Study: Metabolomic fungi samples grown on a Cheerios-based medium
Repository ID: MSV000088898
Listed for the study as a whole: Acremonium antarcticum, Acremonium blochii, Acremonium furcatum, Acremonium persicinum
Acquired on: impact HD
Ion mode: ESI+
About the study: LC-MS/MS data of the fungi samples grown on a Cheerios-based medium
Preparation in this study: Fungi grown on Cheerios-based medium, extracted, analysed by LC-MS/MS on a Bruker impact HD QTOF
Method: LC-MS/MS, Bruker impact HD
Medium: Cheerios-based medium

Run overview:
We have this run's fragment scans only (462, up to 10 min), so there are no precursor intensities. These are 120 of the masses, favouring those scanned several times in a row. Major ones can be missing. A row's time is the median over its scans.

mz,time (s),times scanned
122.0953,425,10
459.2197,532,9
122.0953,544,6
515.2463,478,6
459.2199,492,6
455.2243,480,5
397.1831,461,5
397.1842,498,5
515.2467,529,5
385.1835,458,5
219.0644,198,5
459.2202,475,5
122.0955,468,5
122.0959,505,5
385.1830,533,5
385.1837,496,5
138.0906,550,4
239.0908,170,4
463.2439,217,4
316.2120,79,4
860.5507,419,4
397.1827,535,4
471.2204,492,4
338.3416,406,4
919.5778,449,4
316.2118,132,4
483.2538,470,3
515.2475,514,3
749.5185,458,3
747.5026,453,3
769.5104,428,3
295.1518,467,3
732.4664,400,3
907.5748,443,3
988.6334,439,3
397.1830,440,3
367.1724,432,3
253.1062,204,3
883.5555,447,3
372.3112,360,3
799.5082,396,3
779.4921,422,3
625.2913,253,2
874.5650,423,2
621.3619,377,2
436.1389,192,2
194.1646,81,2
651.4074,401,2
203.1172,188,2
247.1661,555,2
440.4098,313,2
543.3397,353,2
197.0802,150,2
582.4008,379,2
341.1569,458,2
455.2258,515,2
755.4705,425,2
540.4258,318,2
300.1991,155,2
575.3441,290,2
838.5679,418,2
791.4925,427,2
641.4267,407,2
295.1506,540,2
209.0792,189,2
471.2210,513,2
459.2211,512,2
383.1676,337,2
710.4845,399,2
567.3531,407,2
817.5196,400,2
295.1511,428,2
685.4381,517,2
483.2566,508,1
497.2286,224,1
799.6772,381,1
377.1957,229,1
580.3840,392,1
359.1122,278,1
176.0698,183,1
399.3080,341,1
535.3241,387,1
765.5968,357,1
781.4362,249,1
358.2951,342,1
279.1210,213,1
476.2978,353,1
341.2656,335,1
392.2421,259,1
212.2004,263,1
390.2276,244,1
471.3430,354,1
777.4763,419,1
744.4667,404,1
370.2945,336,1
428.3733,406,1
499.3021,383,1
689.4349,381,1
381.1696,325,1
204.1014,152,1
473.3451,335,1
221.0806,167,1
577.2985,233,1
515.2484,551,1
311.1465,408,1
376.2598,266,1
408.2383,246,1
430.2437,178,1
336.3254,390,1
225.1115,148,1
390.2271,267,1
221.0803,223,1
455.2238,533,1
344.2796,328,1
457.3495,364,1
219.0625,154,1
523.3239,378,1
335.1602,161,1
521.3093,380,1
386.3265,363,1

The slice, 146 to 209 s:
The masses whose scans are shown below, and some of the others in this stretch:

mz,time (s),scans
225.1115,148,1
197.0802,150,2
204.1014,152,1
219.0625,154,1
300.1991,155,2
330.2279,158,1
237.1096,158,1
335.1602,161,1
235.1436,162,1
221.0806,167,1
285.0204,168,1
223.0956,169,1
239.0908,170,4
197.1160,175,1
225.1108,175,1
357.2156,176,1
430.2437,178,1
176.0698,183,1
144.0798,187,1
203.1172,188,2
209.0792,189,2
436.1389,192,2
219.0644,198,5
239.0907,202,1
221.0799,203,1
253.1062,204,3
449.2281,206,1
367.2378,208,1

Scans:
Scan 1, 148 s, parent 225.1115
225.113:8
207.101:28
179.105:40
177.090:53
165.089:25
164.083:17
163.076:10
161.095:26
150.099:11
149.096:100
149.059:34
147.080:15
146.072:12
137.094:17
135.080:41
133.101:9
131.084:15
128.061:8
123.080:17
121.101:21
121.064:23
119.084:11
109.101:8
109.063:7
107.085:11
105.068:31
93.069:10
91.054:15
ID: Likely formula C12H16O4 ([M+H]+, ion C12H17O4+). Class: Azaphilones.
Peak formulas, by exact mass:
  225.113 = C12H17O4+ (precursor)
  207.101 = C12H15O3+ (H2O lost)
  179.105 = C11H15O2+ (CH2O2 lost)
  177.090 = C11H13O2+ (CH4O2 lost)
  165.089 = C10H13O2+ (C2H4O2 lost)
  164.083 = C10H12O2+•
  161.095 = C11H13O+ (CH2O2 + H2O lost)
  149.096 = C10H13O+ (C2H4O3 lost)
  149.059 = C9H9O2+ (C3H8O2 lost)
  147.080 = C10H11O+ (C2H6O3 lost)
  146.072 = C10H10O+•
  135.080 = C9H11O+ (C3H6O3 lost)
  133.101 = C10H13+ (C2H4O4 lost)
  131.084 = C10H11+ (C2H6O4 lost)
  123.080 = C8H11O+ (C4H6O3 lost)
  121.101 = C9H13+ (C3H4O4 lost)
  121.064 = C8H9O+ (C4H8O3 lost)
  119.084 = C9H11+ (C3H6O4 lost)
  109.101 = C8H13+ (C4H4O4 lost)
  107.085 = C8H11+ (C4H6O4 lost)
  93.069 = C7H9+ (C5H8O4 lost)
  91.054 = C7H7+ (C5H10O4 lost)

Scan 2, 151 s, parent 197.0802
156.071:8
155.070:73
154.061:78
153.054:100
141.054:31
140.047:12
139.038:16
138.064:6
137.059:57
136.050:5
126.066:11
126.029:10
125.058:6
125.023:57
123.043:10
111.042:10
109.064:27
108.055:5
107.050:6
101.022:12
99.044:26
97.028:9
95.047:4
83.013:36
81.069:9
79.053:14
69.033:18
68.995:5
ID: Likely formula C10H12O4 ([M+H]+, ion C10H13O4+).
Peak formulas, by exact mass:
  155.070 = C8H11O3+ (C2H2O lost)
  154.061 = C8H10O3+•
  153.054 = C8H9O3+ (C2H4O lost)
  141.054 = C7H9O3+ (C3H4O lost)
  140.047 = C7H8O3+•
  139.038 = C7H7O3+ (C3H6O lost)
  125.023 = C6H5O3+ (C4H8O lost)
  109.064 = C7H9O+ (C3H4O3 lost)
  101.022 = C4H5O3+ (C6H8O lost)
  99.044 = C5H7O2+ (C5H6O2 lost)
  97.028 = C5H5O2+ (C5H8O2 lost)
  83.013 = C4H3O2+ (C6H10O2 lost)
  81.069 = C6H9+ (C4H4O4 lost)
  79.053 = C6H7+ (C4H6O4 lost)
  69.033 = C4H5O+ (C6H8O3 lost)
Ranked candidates for C10H12O4 [M+H]+:
  CC(=O)C(C)c1cc(O)c(C)c(=O)o1 (in silico), p=0.12
  something else, p=0.88

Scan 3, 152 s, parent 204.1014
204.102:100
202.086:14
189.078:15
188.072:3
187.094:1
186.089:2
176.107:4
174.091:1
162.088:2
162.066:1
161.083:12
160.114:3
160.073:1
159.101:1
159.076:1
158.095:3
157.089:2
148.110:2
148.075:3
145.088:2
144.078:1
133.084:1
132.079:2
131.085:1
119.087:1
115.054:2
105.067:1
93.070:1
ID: Likely formula C12H13NO2 ([M+H]+, ion C12H14NO2+).
Peak formulas, by exact mass:
  204.102 = C12H14NO2+ (precursor)
  189.078 = C11H11NO2+•
  176.107 = C11H14NO+ (CO lost)
  161.083 = C10H11NO+•
  158.095 = C11H12N+ (CH2O2 lost)
  148.075 = C9H10NO+ (C3H4O lost)
  145.088 = C10H11N+•
  132.079 = C9H10N+ (C3H4O2 lost)
  131.085 = C10H11+ (C2H3NO2 lost)
  115.054 = C9H7+ (C3H7NO2 lost)
  93.070 = C7H9+ (C5H5NO2 lost)
Ranked candidates for C12H13NO2 [M+H]+:
  7-(Dimethylamino)-4-methylcoumarin, Cc1cc(=O)oc2cc(N(C)C)ccc12, p=0.27
  3,4,7-trimethylisoquinoline-6,8-diol, Cc1ncc2c(O)c(C)c(O)cc2c1C, p=0.04
  something else, p=0.69

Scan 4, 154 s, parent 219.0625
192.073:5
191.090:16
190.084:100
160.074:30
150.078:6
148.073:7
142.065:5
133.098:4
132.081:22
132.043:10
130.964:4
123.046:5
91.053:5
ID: Comes out with scan 2, and the two masses fit one molecule, C10H12O4, as [M+H]+ there and [M+Na]+ here. So this ion is probably C10H12NaO4+.

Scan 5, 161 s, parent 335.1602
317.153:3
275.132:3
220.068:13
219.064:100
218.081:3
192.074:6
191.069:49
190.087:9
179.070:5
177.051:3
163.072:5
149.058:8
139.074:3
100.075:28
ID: Ion formula C17H23N2O5+; adduct and structure open.
Peak formulas, by exact mass:
  219.064 = C12H11O4+ (C5H12N2O lost)
  191.069 = C11H11O3+ (C6H12N2O2 lost)
  179.070 = C10H11O3+ (C7H12N2O2 lost)
  100.075 = C5H10NO+

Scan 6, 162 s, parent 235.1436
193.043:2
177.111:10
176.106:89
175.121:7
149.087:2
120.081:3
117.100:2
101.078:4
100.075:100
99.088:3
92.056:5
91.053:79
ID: Likely formula C13H18N2O2 ([M+H]+, ion C13H19N2O2+). Class: Benzene and substituted derivatives.
Peak formulas, by exact mass:
  176.106 = C11H14NO+ (C2H5NO lost)
  100.075 = C5H10NO+ (C8H9NO lost)
  91.053 = C7H7+ (C6H12N2O2 lost)
Ranked candidates for C13H18N2O2 [M+H]+:
  CC(=O)NCCCNC(=O)Cc1ccccc1 (in silico), p=0.24
  something else, p=0.76

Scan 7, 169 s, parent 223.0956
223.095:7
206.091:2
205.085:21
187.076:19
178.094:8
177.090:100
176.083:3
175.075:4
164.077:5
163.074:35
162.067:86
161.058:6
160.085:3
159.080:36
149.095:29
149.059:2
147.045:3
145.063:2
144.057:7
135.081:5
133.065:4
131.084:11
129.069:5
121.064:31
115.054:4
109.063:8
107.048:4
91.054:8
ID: Ion formula C12H15O4+; adduct and structure open.
Peak formulas, by exact mass:
  223.095 = C12H15O4+ (precursor)
  205.085 = C12H13O3+ (H2O lost)
  177.090 = C11H13O2+ (CH2O2 lost)
  163.074 = C10H11O2+ (C2H4O2 lost)
  162.067 = C10H10O2+•
  161.058 = C10H9O2+ (C2H6O2 lost)
  159.080 = C11H11O+ (CH2O2 + H2O lost)
  149.095 = C10H13O+ (C2H2O3 lost)
  135.081 = C9H11O+ (C3H4O3 lost)
  131.084 = C10H11+ (C2H4O4 lost)
  129.069 = C10H9+ (C2H6O4 lost)
  121.064 = C8H9O+ (C4H6O3 lost)
  109.063 = C7H9O+ (C5H6O3 lost)
  107.048 = C7H7O+ (C5H8O3 lost)
  91.054 = C7H7+ (C5H8O4 lost)

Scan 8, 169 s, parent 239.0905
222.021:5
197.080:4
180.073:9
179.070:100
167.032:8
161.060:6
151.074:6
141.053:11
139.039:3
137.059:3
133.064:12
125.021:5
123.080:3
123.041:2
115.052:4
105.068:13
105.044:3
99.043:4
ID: Likely formula C12H14O5 ([M+H]+, ion C12H15O5+).
Peak formulas, by exact mass:
  197.080 = C10H13O4+ (C2H2O lost)
  179.070 = C10H11O3+ (C2H4O2 lost)
  167.032 = C8H7O4+ (C4H8O lost)
  151.074 = C9H11O2+ (C3H4O3 lost)
  141.053 = C7H9O3+ (C5H6O2 lost)
  133.064 = C9H9O+ (C3H6O4 lost)
  105.068 = C8H9+ (C4H6O5 lost)

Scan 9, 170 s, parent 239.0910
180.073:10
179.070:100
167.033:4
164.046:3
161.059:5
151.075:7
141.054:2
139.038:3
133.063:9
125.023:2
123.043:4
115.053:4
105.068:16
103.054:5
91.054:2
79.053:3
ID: Likely formula C12H14O5 ([M+H]+, ion C12H15O5+).
Peak formulas, by exact mass:
  179.070 = C10H11O3+ (C2H4O2 lost)
  167.033 = C8H7O4+ (C4H8O lost)
  161.059 = C10H9O2+ (C2H6O3 lost)
  151.075 = C9H11O2+ (C3H4O3 lost)
  133.063 = C9H9O+ (C3H6O4 lost)
  105.068 = C8H9+ (C4H6O5 lost)
  103.054 = C8H7+ (C4H8O5 lost)

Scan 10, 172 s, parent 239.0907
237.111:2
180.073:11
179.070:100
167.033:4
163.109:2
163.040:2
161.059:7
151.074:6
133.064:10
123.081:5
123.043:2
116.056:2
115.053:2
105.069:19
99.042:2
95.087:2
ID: Likely formula C12H14O5 ([M+H]+, ion C12H15O5+).
Peak formulas, by exact mass:
  179.070 = C10H11O3+ (C2H4O2 lost)
  167.033 = C8H7O4+ (C4H8O lost)
  161.059 = C10H9O2+ (C2H6O3 lost)
  151.074 = C9H11O2+ (C3H4O3 lost)
  133.064 = C9H9O+ (C3H6O4 lost)
  123.081 = C8H11O+ (C4H4O4 lost)
  105.069 = C8H9+ (C4H6O5 lost)

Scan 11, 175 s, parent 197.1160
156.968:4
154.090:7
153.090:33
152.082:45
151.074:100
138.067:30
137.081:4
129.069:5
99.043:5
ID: Tentative composition C11H17O3+.
Peak formulas, by exact mass:
  153.090 = C9H13O2+ (C2H4O lost)
  152.082 = C9H12O2+•
  151.074 = C9H11O2+ (C2H6O lost)
  138.067 = C8H10O2+•
  129.069 = C10H9+
  99.043 = C5H7O2+ (C6H10O lost)

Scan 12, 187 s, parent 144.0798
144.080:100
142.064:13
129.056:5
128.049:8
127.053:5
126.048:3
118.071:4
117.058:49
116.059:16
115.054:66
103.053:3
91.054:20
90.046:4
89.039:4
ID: Ion formula C10H10N+; adduct and structure open. May be an in-source fragment.
Peak formulas, by exact mass:
  144.080 = C10H10N+ (precursor)
  128.049 = C9H6N+ (CH4 lost)
  127.053 = C10H7+ (NH3 lost)
  117.058 = C8H7N+•
  115.054 = C9H7+ (CH3N lost)
  103.053 = C8H7+ (C2H3N lost)
  91.054 = C7H7+ (C3H3N lost)

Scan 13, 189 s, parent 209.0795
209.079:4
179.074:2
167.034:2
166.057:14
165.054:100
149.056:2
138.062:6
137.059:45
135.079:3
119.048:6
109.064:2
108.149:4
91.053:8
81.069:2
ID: Tentative composition C11H13O4+. May be an in-source fragment.
Peak formulas, by exact mass:
  165.054 = C9H9O3+ (C2H4O lost)
  119.048 = C8H7O+ (C3H6O3 lost)

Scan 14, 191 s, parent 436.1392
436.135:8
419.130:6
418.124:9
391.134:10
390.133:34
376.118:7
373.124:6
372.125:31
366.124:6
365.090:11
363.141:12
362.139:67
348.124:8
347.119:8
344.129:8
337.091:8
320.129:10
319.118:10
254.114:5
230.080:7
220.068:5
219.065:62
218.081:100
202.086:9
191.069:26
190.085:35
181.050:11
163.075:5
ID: Tentative composition C24H22NO7+.

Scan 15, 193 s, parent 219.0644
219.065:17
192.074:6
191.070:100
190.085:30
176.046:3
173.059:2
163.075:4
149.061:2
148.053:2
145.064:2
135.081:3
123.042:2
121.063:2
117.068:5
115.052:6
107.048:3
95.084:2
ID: Ion formula C12H11O4+; adduct and structure open. This scan alone may not settle the call.
Peak formulas, by exact mass:
  219.065 = C12H11O4+ (precursor)
  191.070 = C11H11O3+ (CO lost)
  117.068 = C9H9+ (C3H2O4 lost)

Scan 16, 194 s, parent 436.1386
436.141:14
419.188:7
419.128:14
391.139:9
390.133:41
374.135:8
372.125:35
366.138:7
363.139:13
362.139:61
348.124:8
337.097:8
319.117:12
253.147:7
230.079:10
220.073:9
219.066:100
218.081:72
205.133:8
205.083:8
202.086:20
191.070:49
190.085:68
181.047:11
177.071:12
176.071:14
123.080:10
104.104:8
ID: Tentative composition C24H22NO7+.
Peak formulas, by exact mass:
  436.141 = C24H22NO7+ (precursor)
  390.133 = C23H20NO5+ (CH2O2 lost)
  374.135 = C23H20NO4+ (CH2O3 lost)
  319.117 = C20H17NO3+•
  230.079 = C13H12NO3+
  219.066 = C15H9NO+•
  218.081 = C12H12NO3+
  202.086 = C12H12NO2+
  191.070 = C11H11O3+
  190.085 = C11H12NO2+
  123.080 = C8H11O+

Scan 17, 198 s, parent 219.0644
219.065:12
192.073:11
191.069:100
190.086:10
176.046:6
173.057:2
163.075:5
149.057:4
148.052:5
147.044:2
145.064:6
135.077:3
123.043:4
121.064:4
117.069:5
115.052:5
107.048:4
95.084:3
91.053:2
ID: Ion formula C12H11O4+; adduct and structure open. This scan alone may not settle the call.
Peak formulas, by exact mass:
  219.065 = C12H11O4+ (precursor)
  191.069 = C11H11O3+ (CO lost)
  163.075 = C10H11O2+ (C2O2 lost)
  145.064 = C10H9O+ (C2H2O3 lost)
  117.069 = C9H9+ (C3H2O4 lost)

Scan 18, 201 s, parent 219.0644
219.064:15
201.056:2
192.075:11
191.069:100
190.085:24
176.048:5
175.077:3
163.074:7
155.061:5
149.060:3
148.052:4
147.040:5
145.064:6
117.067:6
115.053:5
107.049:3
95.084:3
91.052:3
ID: Ion formula C12H11O4+; adduct and structure open. This scan alone may not settle the call.
Peak formulas, by exact mass:
  219.064 = C12H11O4+ (precursor)
  191.069 = C11H11O3+ (CO lost)
  163.074 = C10H11O2+ (C2O2 lost)
  145.064 = C10H9O+ (C2H2O3 lost)
  115.053 = C9H7+ (C3H4O4 lost)

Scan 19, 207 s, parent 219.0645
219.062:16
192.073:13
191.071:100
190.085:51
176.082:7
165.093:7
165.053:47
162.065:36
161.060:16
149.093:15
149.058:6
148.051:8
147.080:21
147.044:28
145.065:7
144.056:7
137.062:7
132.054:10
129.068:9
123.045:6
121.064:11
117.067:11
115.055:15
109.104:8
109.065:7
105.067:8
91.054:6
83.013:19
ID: Tentative composition C12H11O4+.

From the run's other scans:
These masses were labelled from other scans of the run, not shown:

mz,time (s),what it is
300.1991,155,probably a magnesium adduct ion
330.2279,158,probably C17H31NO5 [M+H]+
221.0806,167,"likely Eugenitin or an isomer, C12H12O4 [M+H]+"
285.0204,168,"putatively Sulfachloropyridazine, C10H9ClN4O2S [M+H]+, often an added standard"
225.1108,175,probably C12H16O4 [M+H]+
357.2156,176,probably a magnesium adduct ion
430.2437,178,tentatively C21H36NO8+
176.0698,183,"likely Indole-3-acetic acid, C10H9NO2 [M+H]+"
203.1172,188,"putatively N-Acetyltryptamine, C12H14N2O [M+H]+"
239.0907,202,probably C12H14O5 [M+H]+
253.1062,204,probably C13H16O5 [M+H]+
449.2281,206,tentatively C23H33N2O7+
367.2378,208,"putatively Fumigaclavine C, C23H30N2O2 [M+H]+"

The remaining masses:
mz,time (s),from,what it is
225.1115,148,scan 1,probably C12H16O4 [M+H]+
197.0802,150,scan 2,probably C10H12O4 [M+H]+
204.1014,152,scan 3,probably C12H13NO2 [M+H]+
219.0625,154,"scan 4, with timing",probably [M+Na]+ of the molecule that gives 197.0802 (C10H12O4)
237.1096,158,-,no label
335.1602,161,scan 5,C17H23N2O5+
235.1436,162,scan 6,probably C13H18N2O2 [M+H]+
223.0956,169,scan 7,C12H15O4+
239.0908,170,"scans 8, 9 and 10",probably C12H14O5 [M+H]+
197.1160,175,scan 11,tentatively C11H17O3+
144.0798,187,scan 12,C10H10N+
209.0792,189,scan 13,tentatively C11H13O4+
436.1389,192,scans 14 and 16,tentatively C24H22NO7+
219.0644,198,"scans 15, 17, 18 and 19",probably C12H11O4+
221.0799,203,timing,probably [M+H-H2O]+ of the molecule that gives 239.0907 (C12H14O5)

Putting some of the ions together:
- At 150 s, 2 masses probably come from one molecule, C10H12O4: 197.0802 [M+H]+ and 219.0625 [M+Na]+.
- At 202 s, 2 masses probably come from one molecule, C12H14O5: 239.0907 [M+H]+ and 221.0799 [M+H-H2O]+.